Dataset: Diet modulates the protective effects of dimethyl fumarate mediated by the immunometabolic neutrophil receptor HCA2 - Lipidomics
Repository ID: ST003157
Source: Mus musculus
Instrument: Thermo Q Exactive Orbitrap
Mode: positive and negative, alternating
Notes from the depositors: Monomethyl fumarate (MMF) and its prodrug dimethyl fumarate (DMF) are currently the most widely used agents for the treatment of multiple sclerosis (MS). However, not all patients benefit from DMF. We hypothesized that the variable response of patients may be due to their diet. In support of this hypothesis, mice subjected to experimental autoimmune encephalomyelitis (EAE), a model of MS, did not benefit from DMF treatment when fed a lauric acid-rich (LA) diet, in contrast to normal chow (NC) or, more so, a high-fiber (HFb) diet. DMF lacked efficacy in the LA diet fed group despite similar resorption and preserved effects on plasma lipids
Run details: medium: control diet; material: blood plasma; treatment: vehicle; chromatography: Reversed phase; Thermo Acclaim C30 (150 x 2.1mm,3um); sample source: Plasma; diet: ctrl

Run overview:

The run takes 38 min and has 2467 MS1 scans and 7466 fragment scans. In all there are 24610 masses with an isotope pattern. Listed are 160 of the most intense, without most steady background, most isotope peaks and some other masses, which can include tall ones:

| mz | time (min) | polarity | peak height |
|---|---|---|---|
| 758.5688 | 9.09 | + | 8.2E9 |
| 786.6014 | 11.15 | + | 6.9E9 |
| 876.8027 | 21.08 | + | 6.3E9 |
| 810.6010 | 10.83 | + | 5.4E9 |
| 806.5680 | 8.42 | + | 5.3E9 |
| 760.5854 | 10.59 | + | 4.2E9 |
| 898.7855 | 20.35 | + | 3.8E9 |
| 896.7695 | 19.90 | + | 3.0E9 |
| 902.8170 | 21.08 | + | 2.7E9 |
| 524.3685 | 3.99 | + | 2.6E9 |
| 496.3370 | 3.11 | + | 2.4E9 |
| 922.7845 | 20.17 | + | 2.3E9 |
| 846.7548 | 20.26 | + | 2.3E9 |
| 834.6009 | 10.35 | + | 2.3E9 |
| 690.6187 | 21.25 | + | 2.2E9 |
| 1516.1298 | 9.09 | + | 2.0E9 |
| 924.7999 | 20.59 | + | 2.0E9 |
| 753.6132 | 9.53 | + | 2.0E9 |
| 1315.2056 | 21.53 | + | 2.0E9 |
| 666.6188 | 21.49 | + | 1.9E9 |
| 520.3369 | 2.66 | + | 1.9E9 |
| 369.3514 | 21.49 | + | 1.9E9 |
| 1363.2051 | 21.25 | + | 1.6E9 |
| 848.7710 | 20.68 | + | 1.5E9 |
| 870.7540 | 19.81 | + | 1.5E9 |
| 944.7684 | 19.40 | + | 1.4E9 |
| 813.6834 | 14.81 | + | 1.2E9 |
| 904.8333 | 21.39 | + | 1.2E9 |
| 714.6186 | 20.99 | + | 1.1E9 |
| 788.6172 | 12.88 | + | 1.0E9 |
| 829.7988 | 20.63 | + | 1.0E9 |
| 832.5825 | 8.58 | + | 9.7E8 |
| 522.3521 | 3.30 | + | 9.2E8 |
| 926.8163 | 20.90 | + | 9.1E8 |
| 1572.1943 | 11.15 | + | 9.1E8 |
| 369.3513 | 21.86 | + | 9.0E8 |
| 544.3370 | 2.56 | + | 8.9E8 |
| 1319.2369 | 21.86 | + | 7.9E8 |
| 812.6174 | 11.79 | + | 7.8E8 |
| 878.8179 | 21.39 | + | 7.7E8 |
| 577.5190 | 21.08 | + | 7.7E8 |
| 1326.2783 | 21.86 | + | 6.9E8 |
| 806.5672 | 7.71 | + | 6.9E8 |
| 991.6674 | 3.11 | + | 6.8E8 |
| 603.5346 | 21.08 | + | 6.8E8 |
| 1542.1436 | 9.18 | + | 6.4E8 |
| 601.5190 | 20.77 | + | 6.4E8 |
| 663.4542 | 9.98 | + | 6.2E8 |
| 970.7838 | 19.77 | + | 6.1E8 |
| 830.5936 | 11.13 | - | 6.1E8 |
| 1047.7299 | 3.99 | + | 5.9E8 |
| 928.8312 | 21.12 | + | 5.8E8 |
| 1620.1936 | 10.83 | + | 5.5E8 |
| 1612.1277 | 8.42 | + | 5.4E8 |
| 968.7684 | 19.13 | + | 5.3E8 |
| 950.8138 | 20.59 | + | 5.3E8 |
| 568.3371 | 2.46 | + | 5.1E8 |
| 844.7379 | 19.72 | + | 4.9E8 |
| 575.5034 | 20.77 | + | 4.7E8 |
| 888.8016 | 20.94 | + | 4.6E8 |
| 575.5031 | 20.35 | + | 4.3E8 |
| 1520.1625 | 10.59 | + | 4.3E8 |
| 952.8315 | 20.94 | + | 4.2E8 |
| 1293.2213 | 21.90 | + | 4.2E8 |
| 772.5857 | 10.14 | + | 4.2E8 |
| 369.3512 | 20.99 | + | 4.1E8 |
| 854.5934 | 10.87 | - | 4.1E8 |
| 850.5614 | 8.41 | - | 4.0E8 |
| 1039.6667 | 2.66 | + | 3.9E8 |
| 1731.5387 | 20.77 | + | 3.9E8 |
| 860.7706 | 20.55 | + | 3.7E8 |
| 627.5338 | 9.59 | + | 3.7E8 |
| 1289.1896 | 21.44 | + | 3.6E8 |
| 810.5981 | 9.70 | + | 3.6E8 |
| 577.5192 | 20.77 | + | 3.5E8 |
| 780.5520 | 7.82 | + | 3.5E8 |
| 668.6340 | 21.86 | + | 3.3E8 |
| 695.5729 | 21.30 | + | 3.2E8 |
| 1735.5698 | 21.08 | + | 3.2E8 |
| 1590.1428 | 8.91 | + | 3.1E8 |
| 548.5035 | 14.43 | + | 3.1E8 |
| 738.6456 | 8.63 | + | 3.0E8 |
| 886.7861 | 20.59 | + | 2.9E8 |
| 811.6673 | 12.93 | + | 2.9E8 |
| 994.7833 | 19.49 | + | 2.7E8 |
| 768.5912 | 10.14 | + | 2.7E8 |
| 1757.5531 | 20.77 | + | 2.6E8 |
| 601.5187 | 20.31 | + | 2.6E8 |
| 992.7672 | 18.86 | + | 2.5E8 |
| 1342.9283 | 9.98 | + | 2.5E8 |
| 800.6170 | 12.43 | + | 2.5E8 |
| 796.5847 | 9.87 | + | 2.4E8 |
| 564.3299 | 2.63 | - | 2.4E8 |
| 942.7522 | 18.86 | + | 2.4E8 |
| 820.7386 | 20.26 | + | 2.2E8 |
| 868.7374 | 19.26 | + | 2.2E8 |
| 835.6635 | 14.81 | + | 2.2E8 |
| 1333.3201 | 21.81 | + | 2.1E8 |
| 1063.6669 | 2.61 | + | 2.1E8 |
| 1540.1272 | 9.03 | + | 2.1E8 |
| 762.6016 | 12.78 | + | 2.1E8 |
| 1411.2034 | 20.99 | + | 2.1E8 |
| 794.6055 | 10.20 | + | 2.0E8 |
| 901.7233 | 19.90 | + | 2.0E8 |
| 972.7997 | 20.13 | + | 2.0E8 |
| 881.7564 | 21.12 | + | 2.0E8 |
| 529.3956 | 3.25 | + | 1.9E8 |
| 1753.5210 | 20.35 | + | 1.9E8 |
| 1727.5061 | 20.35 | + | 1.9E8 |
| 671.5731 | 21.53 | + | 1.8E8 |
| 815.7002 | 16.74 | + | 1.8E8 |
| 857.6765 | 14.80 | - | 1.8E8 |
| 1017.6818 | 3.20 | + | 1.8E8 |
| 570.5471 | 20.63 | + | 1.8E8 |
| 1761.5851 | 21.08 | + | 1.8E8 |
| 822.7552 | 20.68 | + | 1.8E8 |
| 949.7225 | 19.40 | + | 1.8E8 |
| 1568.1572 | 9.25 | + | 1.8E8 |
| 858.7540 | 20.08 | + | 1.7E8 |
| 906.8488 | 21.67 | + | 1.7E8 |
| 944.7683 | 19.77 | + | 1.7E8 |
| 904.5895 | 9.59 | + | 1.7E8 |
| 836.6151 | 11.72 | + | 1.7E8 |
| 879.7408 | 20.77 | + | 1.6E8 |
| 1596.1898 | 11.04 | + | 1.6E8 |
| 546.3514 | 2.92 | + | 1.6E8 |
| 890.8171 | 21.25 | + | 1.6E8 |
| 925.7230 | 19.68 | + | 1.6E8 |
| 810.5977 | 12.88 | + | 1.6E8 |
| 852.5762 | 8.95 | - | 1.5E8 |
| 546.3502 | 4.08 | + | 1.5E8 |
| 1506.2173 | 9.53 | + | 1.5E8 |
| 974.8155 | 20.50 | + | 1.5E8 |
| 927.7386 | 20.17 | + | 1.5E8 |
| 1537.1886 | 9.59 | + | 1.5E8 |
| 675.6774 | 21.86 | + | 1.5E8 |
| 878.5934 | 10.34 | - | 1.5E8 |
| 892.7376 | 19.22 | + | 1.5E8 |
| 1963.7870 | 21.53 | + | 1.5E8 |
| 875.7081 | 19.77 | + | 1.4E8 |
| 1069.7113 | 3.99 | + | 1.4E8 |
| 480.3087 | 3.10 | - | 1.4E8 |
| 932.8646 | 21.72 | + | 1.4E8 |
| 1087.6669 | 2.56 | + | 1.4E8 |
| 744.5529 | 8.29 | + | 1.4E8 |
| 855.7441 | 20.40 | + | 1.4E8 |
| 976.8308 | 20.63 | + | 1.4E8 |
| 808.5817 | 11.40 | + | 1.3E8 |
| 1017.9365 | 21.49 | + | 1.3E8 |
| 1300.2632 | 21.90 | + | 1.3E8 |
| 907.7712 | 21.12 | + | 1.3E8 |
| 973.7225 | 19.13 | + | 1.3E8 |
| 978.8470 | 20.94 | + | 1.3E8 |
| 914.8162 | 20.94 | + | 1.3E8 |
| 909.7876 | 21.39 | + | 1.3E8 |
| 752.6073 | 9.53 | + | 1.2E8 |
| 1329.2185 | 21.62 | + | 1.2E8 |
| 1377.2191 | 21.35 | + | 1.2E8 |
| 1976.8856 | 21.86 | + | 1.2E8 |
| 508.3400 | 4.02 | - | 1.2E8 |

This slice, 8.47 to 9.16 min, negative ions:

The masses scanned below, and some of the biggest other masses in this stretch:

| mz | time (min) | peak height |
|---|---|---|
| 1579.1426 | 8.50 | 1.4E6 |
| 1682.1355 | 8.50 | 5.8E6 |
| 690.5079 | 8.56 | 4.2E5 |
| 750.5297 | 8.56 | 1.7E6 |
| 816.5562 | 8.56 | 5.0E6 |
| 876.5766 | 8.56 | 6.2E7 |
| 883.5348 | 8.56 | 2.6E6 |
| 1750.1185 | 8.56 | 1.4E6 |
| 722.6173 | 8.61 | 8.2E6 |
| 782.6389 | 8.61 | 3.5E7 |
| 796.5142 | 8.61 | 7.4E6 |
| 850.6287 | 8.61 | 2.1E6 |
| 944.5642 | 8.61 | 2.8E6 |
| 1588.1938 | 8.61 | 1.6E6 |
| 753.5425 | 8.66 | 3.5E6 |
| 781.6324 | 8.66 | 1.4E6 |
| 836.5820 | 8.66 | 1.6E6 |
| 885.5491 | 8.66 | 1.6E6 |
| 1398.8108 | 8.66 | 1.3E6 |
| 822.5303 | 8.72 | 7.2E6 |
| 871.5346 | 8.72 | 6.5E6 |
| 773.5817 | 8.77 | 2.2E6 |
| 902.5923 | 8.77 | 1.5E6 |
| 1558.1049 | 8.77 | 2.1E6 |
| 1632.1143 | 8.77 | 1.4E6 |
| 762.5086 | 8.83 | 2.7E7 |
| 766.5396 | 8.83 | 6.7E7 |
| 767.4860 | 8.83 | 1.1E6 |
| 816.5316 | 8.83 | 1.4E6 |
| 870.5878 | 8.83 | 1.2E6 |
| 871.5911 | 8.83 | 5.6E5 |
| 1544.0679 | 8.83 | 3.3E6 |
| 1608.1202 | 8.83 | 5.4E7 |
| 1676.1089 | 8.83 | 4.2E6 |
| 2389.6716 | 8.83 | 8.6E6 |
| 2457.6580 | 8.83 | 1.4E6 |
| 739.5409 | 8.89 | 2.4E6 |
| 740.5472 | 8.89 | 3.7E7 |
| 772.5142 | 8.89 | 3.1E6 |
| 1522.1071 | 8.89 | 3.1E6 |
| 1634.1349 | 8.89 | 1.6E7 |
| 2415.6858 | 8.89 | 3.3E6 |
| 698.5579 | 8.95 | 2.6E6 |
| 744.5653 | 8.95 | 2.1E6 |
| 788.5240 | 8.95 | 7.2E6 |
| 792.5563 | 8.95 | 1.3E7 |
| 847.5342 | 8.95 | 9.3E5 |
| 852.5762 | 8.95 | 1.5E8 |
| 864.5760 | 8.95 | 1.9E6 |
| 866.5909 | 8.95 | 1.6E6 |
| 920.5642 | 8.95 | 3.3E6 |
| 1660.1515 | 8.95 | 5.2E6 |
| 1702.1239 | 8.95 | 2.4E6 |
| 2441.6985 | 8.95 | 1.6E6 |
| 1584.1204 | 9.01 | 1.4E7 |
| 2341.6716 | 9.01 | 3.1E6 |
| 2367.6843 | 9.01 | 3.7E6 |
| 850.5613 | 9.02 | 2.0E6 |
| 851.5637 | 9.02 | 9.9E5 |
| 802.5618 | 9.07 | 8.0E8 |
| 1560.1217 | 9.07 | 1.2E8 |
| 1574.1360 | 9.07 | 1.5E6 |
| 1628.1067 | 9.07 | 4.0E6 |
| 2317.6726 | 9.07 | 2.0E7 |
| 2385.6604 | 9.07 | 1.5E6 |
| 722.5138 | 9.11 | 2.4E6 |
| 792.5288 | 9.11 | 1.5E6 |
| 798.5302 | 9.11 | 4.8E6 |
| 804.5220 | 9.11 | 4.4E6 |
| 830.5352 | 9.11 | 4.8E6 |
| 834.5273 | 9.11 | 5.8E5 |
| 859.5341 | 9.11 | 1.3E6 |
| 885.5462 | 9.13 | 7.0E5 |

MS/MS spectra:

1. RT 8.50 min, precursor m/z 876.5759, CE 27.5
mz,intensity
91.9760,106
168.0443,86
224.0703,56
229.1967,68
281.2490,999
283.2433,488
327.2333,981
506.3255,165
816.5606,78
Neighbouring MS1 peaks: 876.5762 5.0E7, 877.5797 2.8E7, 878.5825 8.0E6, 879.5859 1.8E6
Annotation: PC 18:1_22:6, C48H82NO8P, [M+HCOO]-; phosphatidylcholine by its class-specific fragments.
Fragment ions: 816.5606 C47H79NO8P-; 283.2433 C21H31-; 281.2490 C18H33O2-; 229.1967 C17H25-; 224.0703 C7H15NO5P-; 168.0443 C4H11NO4P-

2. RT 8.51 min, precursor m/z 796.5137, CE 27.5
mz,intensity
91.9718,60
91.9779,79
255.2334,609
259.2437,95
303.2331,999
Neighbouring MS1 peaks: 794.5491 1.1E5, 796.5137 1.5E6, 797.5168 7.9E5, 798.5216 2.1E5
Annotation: C43H75NO10P-; most likely C43H76NO10P as [M-H]-. No structure assigned. Estimated probability 0.74.
Fragment ions: 303.2331 C20H31O2-; 259.2437 C19H31-; 255.2334 C16H31O2-

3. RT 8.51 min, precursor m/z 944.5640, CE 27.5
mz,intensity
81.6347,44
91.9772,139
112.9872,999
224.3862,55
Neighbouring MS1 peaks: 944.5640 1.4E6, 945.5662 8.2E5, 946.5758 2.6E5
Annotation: Elutes with scan 1, and the two masses fit one molecule, C48H82NO8P, as [M+HCOO]- there and [M+HCOO+HCOONa]- here. The ion is then C50H84NNaO12P-.
Fragment ions: 112.9872 C2H2NaO4-

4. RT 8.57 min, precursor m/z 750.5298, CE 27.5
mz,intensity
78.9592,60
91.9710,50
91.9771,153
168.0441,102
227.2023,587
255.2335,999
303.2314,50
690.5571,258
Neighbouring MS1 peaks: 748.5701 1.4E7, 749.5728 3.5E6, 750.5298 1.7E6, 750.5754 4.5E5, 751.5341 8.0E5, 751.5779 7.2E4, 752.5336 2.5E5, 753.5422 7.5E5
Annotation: C39H77NO10P-; most likely C38H76NO8P as [M+HCOO]-. No structure assigned. Estimated probability 0.94.
Fragment ions: 255.2335 C16H31O2-; 227.2023 C14H27O2-; 168.0441 C4H11NO4P-; 78.9592 O3P-

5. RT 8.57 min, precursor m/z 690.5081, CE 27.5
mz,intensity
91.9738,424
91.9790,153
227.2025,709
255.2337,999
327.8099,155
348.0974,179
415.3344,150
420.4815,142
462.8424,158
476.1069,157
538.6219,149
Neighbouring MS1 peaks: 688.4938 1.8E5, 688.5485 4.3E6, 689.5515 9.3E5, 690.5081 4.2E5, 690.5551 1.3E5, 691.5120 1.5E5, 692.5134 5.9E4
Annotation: C37H73NO8P-; most likely C37H74NO8P as [M-H]-. No structure assigned. Estimated probability 0.82.
Fragment ions: 415.3344 C24H48O3P-; 255.2337 C16H31O2-; 227.2025 C14H27O2-

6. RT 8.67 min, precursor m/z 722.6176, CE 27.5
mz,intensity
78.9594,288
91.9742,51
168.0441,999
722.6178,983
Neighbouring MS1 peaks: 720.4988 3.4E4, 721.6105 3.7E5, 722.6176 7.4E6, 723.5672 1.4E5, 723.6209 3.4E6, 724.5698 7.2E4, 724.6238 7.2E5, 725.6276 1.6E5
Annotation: Candidate ion formulas, none certain: C39H85N3O6P-, score 0.35.

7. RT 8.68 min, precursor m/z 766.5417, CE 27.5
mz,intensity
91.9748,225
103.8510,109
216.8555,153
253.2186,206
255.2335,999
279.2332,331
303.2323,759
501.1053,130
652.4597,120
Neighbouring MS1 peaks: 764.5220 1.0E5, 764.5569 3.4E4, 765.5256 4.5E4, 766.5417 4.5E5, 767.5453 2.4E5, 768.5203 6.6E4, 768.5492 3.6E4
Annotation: C43H77NO8P-; most likely C43H78NO8P as [M-H]-. No structure assigned. Estimated probability 0.95.
Fragment ions: 303.2323 C20H31O2-; 279.2332 C18H31O2-; 255.2335 C16H31O2-; 253.2186 C16H29O2-

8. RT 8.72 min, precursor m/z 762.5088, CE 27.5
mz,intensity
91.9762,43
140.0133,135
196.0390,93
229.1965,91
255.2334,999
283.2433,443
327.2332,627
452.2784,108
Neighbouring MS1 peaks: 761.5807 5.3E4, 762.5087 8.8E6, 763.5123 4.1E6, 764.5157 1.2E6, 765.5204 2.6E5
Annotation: Fragments are those of a phosphatidylethanolamine. Mass fits PE 16:0_22:6, C43H74NO8P, as [M-H]-.
Fragment ions: 452.2784 C21H43NO7P-; 283.2433 C21H31-; 255.2334 C16H31O2-; 229.1965 C17H25-; 196.0390 C5H11NO5P-; 140.0133 C2H7NO4P-

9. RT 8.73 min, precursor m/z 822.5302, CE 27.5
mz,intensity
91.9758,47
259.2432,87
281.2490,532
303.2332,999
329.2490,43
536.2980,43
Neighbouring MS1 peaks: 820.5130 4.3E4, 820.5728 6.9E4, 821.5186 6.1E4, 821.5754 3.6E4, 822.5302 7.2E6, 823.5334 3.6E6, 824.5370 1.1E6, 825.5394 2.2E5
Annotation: Probably PS 39:5, C45H78NO10P, as [M-H]-. Estimated probability 0.85.
Fragment ions: 536.2980 C25H47NO9P-; 329.2490 C22H33O2-; 303.2332 C20H31O2-; 281.2490 C18H33O2-; 259.2432 C19H31-

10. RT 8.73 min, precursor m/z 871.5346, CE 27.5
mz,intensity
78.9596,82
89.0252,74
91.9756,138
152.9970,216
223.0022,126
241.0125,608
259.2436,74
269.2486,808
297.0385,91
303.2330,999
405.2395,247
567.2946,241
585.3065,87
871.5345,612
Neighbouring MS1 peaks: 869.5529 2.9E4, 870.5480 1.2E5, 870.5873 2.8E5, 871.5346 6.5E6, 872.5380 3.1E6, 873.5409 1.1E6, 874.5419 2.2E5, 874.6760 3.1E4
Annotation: [M-H]- of PI 17:0_20:4, C46H81O13P (rule-based lipid annotation). Double-bond positions are not determined.
Fragment ions: 871.5345 precursor; 585.3065 C26H50O12P-; 567.2946 C26H48O11P-; 303.2330 C20H31O2-; 297.0385 C9H14O9P-; 269.2486 C17H33O2-; 259.2436 C19H31-; 241.0125 C6H10O8P-; 223.0022 C6H8O7P-; 152.9970 C3H6O5P-; 89.0252 C3H5O3-; 78.9596 O3P-

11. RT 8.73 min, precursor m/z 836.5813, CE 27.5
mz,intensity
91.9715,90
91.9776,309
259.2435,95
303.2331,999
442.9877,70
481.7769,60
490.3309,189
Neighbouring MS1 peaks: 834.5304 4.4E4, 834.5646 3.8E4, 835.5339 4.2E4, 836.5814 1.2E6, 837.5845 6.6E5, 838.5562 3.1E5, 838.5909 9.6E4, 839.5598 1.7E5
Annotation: C47H83NO9P-; most likely C46H82NO7P as [M+HCOO]-. No structure assigned. Estimated probability 0.81. Likely class: Glycerophospholipids.
Fragment ions: 490.3309 C25H49NO6P-; 303.2331 C20H31O2-; 259.2435 C19H31-

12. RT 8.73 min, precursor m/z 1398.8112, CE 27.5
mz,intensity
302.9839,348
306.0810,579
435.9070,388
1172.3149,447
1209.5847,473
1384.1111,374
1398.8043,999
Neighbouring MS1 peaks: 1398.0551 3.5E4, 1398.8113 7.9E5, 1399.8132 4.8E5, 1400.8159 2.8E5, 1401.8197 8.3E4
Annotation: C67H120N3O27-; most likely C67H121N3O27 as [M-H]-. No structure assigned. This scan alone may not settle the call. Estimated probability 0.89.
Fragment ions: 1398.8043 precursor; 306.0810 C6H16N3O11-
Candidates for C67H121N3O27 [M-H]-, with the chance of each: CCCCCCCCCCCCCC=CC(O)C(COC1OC(CO)C(OC2OC(CO)C(OC3OC(CO)C(O)C(O)C3NC(C)=O)C(OC3(C(=O)O)CC(O)C(NC(=O)CO)C(C(O)C(O)CO)O3)C2O)C(O)C1O)NC(=O)CCCCCCCCCCCCCCCCC (0.40); GM2 t18:0/18:1, CCCCCCCCC=CCCCCCCCC(=O)NC(COC1OC(CO)C(OC2OC(CO)C(OC3OC(CO)C(O)C(O)C3NC(C)=O)C(OC3(C(=O)O)CC(O)C(NC(C)=O)C(C(O)C(O)CO)O3)C2O)C(O)C1O)C(O)C(O)CCCCCCCCCCCCCC (0.03); something else (0.57)

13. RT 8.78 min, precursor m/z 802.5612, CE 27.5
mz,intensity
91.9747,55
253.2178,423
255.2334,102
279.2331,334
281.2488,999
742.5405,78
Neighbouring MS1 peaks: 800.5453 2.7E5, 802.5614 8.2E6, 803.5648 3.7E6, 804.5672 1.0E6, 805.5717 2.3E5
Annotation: PC 16:1_18:1, C42H80NO8P, [M+HCOO]-; phosphatidylcholine by its class-specific fragments.
Fragment ions: 742.5405 C41H77NO8P-; 281.2488 C18H33O2-; 279.2331 C18H31O2-; 255.2334 C16H31O2-; 253.2178 C16H29O2-

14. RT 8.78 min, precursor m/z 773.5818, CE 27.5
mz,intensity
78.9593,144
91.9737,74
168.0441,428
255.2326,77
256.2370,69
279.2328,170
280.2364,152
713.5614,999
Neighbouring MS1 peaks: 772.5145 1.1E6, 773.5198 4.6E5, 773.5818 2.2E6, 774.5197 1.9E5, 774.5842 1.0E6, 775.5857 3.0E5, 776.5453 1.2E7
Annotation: SM 36:2;O2, C41H81N2O6P, [M+HCOO]-; sphingomyelin by its class-specific fragments.
Fragment ions: 713.5614 C40H78N2O6P-; 279.2328 C18H31O2-; 255.2326 C16H31O2-; 168.0441 C4H11NO4P-; 78.9593 O3P-

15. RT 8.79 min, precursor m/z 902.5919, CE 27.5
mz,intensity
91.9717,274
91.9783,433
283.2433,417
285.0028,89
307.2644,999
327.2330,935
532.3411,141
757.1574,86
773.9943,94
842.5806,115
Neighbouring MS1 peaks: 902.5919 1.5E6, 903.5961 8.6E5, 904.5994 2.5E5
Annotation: Fragments are those of a phosphatidylcholine. Mass fits PC 20:2_22:6, C50H84NO8P, as [M+HCOO]-.
Fragment ions: 307.2644 C20H35O2-; 285.0028 C7H10O10P-; 283.2433 C21H31-

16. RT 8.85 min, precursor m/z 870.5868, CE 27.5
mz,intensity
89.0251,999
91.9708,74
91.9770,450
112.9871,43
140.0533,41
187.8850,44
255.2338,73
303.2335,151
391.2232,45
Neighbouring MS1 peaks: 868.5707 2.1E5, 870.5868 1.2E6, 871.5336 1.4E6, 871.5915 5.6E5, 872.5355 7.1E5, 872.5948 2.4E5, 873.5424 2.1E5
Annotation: Ion formula probably C47H85NO11P-. This ion alone may not settle the call. Estimated probability 0.86.
Fragment ions: 303.2335 C20H31O2-; 255.2338 C16H31O2-; 89.0251 C3H5O3-

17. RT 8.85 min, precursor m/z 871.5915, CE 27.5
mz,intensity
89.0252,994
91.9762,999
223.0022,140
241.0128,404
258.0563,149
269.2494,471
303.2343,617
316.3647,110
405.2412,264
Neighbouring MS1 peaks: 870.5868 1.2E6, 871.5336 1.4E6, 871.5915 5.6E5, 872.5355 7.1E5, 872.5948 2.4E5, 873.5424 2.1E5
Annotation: Ion formula probably C48H85N2NaO8P-. This ion alone may not settle the call. Estimated probability 0.64. The spectrum may be mixed.
Fragment ions: 303.2343 C20H31O2-; 269.2494 C17H33O2-

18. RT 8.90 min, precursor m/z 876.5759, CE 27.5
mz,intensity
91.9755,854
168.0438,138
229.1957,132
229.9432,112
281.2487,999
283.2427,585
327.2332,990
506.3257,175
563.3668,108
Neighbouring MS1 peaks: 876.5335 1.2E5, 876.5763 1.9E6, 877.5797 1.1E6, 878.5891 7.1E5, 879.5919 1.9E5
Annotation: Composition C49H83NO10P-; not identified further. Estimated probability 0.97.
Fragment ions: 283.2427 C21H31-; 281.2487 C18H33O2-; 229.1957 C17H25-; 168.0438 C4H11NO4P-

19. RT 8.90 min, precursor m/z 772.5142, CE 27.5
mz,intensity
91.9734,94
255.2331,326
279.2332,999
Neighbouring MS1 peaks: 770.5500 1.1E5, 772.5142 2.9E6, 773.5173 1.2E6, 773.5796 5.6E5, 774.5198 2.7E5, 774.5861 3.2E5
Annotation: Probably PS 35:2, C41H76NO10P, as [M-H]-. Estimated probability 0.72.
Fragment ions: 279.2332 C18H31O2-; 255.2331 C16H31O2-

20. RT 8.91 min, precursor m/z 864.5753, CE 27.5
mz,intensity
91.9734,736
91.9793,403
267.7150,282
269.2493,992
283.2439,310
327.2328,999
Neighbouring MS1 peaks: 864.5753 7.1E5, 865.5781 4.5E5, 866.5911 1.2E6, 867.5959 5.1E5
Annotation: Ion formula probably C48H83NO10P-.
Fragment ions: 283.2439 C21H31-; 269.2493 C17H33O2-

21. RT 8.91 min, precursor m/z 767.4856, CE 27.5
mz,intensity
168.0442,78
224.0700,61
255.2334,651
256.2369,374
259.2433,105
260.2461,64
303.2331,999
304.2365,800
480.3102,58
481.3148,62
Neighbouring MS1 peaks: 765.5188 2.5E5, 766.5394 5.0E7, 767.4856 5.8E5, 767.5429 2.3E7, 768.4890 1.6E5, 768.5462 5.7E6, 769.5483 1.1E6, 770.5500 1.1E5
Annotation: C42H72O10P-; most likely C42H73O10P as [M-H]-. No structure assigned. Estimated probability 0.97. Likely class: Glycerophospholipids.
Fragment ions: 303.2331 C20H31O2-; 259.2433 C19H31-; 255.2334 C16H31O2-

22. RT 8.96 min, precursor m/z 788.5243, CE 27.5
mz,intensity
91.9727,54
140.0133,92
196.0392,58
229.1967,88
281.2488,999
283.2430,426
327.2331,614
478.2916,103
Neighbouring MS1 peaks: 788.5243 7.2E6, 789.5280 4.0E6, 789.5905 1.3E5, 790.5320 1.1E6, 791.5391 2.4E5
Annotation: The fragments point to phosphatidylethanolamine: PE 18:1_22:6, C45H76NO8P, [M-H]-. Double-bond positions are not determined.
Fragment ions: 283.2430 C21H31-; 281.2488 C18H33O2-; 229.1967 C17H25-; 196.0392 C5H11NO5P-; 140.0133 C2H7NO4P-

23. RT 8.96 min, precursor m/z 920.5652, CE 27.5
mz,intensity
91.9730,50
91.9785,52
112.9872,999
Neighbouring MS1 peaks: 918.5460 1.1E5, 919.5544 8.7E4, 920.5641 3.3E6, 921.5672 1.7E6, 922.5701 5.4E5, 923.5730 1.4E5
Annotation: Composition C48H84NNaO12P-; not identified further. This ion alone may not settle the call. Estimated probability 0.94.
Fragment ions: 112.9872 C2H2NaO4-

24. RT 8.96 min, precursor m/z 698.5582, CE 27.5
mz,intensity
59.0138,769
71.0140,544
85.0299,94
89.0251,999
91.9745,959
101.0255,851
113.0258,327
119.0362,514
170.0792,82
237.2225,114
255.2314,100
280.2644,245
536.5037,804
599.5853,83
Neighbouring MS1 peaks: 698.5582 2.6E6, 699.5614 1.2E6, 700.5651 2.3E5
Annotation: [M-H]- of HexCer 34:1;O2, C40H77NO8. Estimated probability 0.92.
Fragment ions: 536.5037 C34H66NO3-; 280.2644 C18H34NO-; 237.2225 C16H29O-; 119.0362 C4H7O4-; 113.0258 C5H5O3-; 101.0255 C4H5O3-; 89.0251 C3H5O3-; 85.0299 C4H5O2-; 71.0140 C3H3O2-; 59.0138 C2H3O2-

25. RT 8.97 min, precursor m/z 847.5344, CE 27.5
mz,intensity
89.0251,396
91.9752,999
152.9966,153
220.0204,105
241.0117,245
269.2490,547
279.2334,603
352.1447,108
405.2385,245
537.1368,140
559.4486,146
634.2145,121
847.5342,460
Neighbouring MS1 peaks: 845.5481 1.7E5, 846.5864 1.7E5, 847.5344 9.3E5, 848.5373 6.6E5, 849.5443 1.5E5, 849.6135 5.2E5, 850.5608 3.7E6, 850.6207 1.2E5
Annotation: Lipid: PI 17:0_18:2 (C44H81O13P, [M-H]-).
Fragment ions: 847.5342 precursor; 559.4486 C32H64O5P-; 352.1447 C18H25O5P-•; 279.2334 C18H31O2-; 269.2490 C17H33O2-; 241.0117 C6H10O8P-; 152.9966 C3H6O5P-; 89.0251 C3H5O3-

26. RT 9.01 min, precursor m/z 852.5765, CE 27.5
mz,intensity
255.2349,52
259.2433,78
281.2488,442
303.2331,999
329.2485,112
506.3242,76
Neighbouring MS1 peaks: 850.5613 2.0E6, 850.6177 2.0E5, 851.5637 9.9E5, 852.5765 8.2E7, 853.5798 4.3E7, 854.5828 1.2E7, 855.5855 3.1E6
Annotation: Level 3: PC 18:1_20:4 | C46H82NO8P | [M+HCOO]-.
Fragment ions: 506.3242 C25H49NO7P-; 329.2485 C22H33O2-; 303.2331 C20H31O2-; 281.2488 C18H33O2-; 259.2433 C19H31-; 255.2349 C16H31O2-

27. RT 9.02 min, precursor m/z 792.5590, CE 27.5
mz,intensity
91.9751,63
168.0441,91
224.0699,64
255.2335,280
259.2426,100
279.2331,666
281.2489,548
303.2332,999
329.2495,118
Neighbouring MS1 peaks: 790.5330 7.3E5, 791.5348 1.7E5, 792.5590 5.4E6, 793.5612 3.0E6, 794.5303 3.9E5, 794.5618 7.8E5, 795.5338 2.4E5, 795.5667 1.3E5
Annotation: [M-H]- of C45H80NO8P; a weak lead is PE-NMe2(20:4(8Z,11Z,14Z,17Z)/18:1(11Z)), CCC=CCC=CCC=CCC=CCCCCCCC(=O)OCC(COP(=O)(O)OCCN(C)C)OC(=O)CCCCCCCCCC=CCCCCCC or something close to it. Estimated probability 0.52. Likely class: Glycerophospholipids.
Fragment ions: 329.2495 C22H33O2-; 303.2332 C20H31O2-; 281.2489 C18H33O2-; 279.2331 C18H31O2-; 259.2426 C19H31-; 255.2335 C16H31O2-; 224.0699 C7H15NO5P-; 168.0441 C4H11NO4P-
Candidates for C45H80NO8P [M-H]-, with the chance of each: PE-NMe2(20:4(8Z,11Z,14Z,17Z)/18:1(11Z)), CCC=CCC=CCC=CCC=CCCCCCCC(=O)OCC(COP(=O)(O)OCCN(C)C)OC(=O)CCCCCCCCCC=CCCCCCC (0.10); PE-NMe2(18:1(11Z)/20:4(8Z,11Z,14Z,17Z)), CCC=CCC=CCC=CCC=CCCCCCCC(=O)OC(COC(=O)CCCCCCCCCC=CCCCCCC)COP(=O)(O)OCCN(C)C (0.08); something else (0.82)

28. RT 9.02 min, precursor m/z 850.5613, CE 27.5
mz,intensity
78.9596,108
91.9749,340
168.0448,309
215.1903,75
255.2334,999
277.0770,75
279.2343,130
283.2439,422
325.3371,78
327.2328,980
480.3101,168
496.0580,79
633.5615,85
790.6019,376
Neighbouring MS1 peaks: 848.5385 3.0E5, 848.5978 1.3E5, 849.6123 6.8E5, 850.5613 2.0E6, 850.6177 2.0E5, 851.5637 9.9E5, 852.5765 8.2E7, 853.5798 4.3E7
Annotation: Probably PC 38:6, C46H80NO8P, as [M+HCOO]-. Estimated probability 0.87.
Fragment ions: 283.2439 C21H31-; 279.2343 C18H31O2-; 255.2334 C16H31O2-; 78.9596 O3P-

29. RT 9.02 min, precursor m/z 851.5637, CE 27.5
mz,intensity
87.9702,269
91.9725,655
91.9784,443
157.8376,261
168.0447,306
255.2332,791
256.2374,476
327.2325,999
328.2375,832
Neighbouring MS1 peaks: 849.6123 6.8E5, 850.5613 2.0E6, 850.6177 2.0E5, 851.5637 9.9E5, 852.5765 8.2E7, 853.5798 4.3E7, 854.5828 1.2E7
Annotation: Ion formula probably C47H81NO10P-. What was isolated is the M+1 isotope of that ion.

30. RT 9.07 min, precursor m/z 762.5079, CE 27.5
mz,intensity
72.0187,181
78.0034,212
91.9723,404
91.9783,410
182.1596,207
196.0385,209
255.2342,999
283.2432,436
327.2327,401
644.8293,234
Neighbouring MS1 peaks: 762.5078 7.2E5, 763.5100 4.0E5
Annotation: The fragments point to phosphatidylethanolamine: PE 16:0_22:6, C43H74NO8P, [M-H]-.
Fragment ions: 283.2432 C21H31-; 255.2342 C16H31O2-; 196.0385 C5H11NO5P-

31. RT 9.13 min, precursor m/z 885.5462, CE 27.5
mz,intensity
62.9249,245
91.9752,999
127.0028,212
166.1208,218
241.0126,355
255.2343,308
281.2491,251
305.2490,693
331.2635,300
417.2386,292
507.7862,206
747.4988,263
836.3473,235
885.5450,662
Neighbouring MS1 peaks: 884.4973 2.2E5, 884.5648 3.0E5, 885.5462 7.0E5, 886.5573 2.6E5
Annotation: [M-H]- of PI 38:4, C47H83O13P (rule-based lipid annotation). Sum composition; the individual chains are not resolved.
Fragment ions: 885.5450 precursor; 747.4988 C43H72O8P-; 331.2635 C22H35O2-; 305.2490 C20H33O2-; 281.2491 C18H33O2-; 255.2343 C16H31O2-; 241.0126 C6H10O8P-

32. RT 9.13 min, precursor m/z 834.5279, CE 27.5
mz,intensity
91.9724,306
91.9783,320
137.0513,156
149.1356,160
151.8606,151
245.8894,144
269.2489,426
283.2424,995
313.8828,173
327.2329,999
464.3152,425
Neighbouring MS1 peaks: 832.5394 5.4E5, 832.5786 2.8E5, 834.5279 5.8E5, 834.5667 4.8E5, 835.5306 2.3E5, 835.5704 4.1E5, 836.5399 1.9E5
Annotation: Ion formula probably C46H77NO10P-. Estimated probability 0.72. Likely class: Glycerophospholipids.
Fragment ions: 283.2424 C21H31-; 269.2489 C17H33O2-

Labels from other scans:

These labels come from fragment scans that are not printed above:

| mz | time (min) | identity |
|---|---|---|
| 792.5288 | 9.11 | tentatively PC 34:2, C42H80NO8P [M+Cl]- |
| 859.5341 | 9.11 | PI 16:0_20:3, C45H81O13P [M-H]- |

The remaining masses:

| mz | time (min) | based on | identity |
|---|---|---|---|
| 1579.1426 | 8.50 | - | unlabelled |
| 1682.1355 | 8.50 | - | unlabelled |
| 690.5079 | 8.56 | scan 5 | probably C37H74NO8P [M-H]- |
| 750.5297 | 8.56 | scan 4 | probably C38H76NO8P [M+HCOO]- |
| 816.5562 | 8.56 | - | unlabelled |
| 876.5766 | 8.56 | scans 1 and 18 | PC 18:1_22:6, C48H82NO8P [M+HCOO]- |
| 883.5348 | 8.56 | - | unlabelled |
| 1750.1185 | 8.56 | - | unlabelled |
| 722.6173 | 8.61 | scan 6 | unlabelled |
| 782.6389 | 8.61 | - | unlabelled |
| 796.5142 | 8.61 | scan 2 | probably C43H76NO10P [M-H]- |
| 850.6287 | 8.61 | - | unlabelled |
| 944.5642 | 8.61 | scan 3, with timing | probably [M+HCOO+HCOONa]- of the molecule that gives 876.5766 (PC 18:1_22:6) |
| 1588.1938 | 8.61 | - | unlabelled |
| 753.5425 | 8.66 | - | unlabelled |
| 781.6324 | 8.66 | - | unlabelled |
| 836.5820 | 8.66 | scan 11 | probably C46H82NO7P [M+HCOO]- |
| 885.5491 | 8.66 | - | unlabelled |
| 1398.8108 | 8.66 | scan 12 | probably C67H121N3O27 [M-H]- |
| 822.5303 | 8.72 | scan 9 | likely PS 39:5, C45H78NO10P [M-H]- |
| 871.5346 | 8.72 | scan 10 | PI 17:0_20:4, C46H81O13P [M-H]- |
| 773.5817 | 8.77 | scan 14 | SM 36:2;O2, C41H81N2O6P [M+HCOO]- |
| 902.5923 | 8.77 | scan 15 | PC 20:2_22:6, C50H84NO8P [M+HCOO]- |
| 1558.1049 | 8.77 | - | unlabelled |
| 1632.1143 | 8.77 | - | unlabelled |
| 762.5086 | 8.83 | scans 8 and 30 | PE 16:0_22:6, C43H74NO8P [M-H]- |
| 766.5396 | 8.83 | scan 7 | probably C43H78NO8P [M-H]- |
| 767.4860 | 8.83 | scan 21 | probably C42H73O10P [M-H]- |
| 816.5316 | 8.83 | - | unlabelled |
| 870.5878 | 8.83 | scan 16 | tentatively C47H85NO11P- |
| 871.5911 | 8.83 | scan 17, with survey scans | probably an isotope peak of 870.5878, and not the ion that its scan alone suggests |
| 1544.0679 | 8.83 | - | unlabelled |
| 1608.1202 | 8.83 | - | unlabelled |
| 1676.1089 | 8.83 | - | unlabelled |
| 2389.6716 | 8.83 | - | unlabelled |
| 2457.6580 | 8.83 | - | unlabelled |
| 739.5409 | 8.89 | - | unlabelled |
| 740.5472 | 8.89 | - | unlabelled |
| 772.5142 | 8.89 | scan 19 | likely PS 35:2, C41H76NO10P [M-H]- |
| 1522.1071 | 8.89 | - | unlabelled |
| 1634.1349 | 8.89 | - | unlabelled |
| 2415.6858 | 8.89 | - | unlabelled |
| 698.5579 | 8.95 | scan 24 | HexCer 34:1;O2, C40H77NO8 [M-H]- |
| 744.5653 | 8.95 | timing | probably [M+HCOO]- of the molecule that gives 698.5579 (HexCer 34:1;O2) |
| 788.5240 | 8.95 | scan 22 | PE 18:1_22:6, C45H76NO8P [M-H]- |
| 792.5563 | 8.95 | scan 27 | tentatively PE-NMe2(20:4(8Z,11Z,14Z,17Z)/18:1(11Z)) or an isomer, C45H80NO8P [M-H]- |
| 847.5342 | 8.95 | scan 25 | PI 17:0_18:2, C44H81O13P [M-H]- |
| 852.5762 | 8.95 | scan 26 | PC 18:1_20:4, C46H82NO8P [M+HCOO]- |
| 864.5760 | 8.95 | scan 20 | tentatively C48H83NO10P- |
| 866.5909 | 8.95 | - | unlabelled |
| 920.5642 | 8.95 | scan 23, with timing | probably [M+HCOO+HCOONa]- of the molecule that gives 852.5762 (PC 18:1_20:4) |
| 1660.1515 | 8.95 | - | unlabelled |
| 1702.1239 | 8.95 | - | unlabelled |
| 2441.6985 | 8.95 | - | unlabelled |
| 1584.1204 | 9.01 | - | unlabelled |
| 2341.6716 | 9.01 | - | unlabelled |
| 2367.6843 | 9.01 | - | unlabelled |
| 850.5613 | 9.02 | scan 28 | likely PC 38:6, C46H80NO8P [M+HCOO]- |
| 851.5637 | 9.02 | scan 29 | perhaps an isotope peak of C47H81NO10P- |
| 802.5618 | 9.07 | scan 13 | PC 16:1_18:1, C42H80NO8P [M+HCOO]- |
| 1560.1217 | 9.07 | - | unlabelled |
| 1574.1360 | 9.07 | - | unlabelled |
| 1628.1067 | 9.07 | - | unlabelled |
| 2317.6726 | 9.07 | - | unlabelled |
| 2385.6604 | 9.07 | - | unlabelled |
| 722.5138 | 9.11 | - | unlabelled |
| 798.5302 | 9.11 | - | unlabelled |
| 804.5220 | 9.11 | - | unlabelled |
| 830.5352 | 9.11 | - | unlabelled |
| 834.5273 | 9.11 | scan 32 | tentatively C46H77NO10P- |
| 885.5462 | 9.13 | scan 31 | PI 38:4, C47H83O13P [M-H]- |

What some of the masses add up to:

- At 8.56 min, 2 masses probably come from one molecule, PC 18:1_22:6 (C48H82NO8P): 876.5766 [M+HCOO]- and 944.5642 [M+HCOO+HCOONa]-.
- At 8.95 min, 2 masses probably come from one molecule, PC 18:1_20:4 (C46H82NO8P): 852.5762 [M+HCOO]- and 920.5642 [M+HCOO+HCOONa]-.
- At 8.95 min, 2 masses probably come from one molecule, HexCer 34:1;O2 (C40H77NO8): 698.5579 [M-H]- and 744.5653 [M+HCOO]-.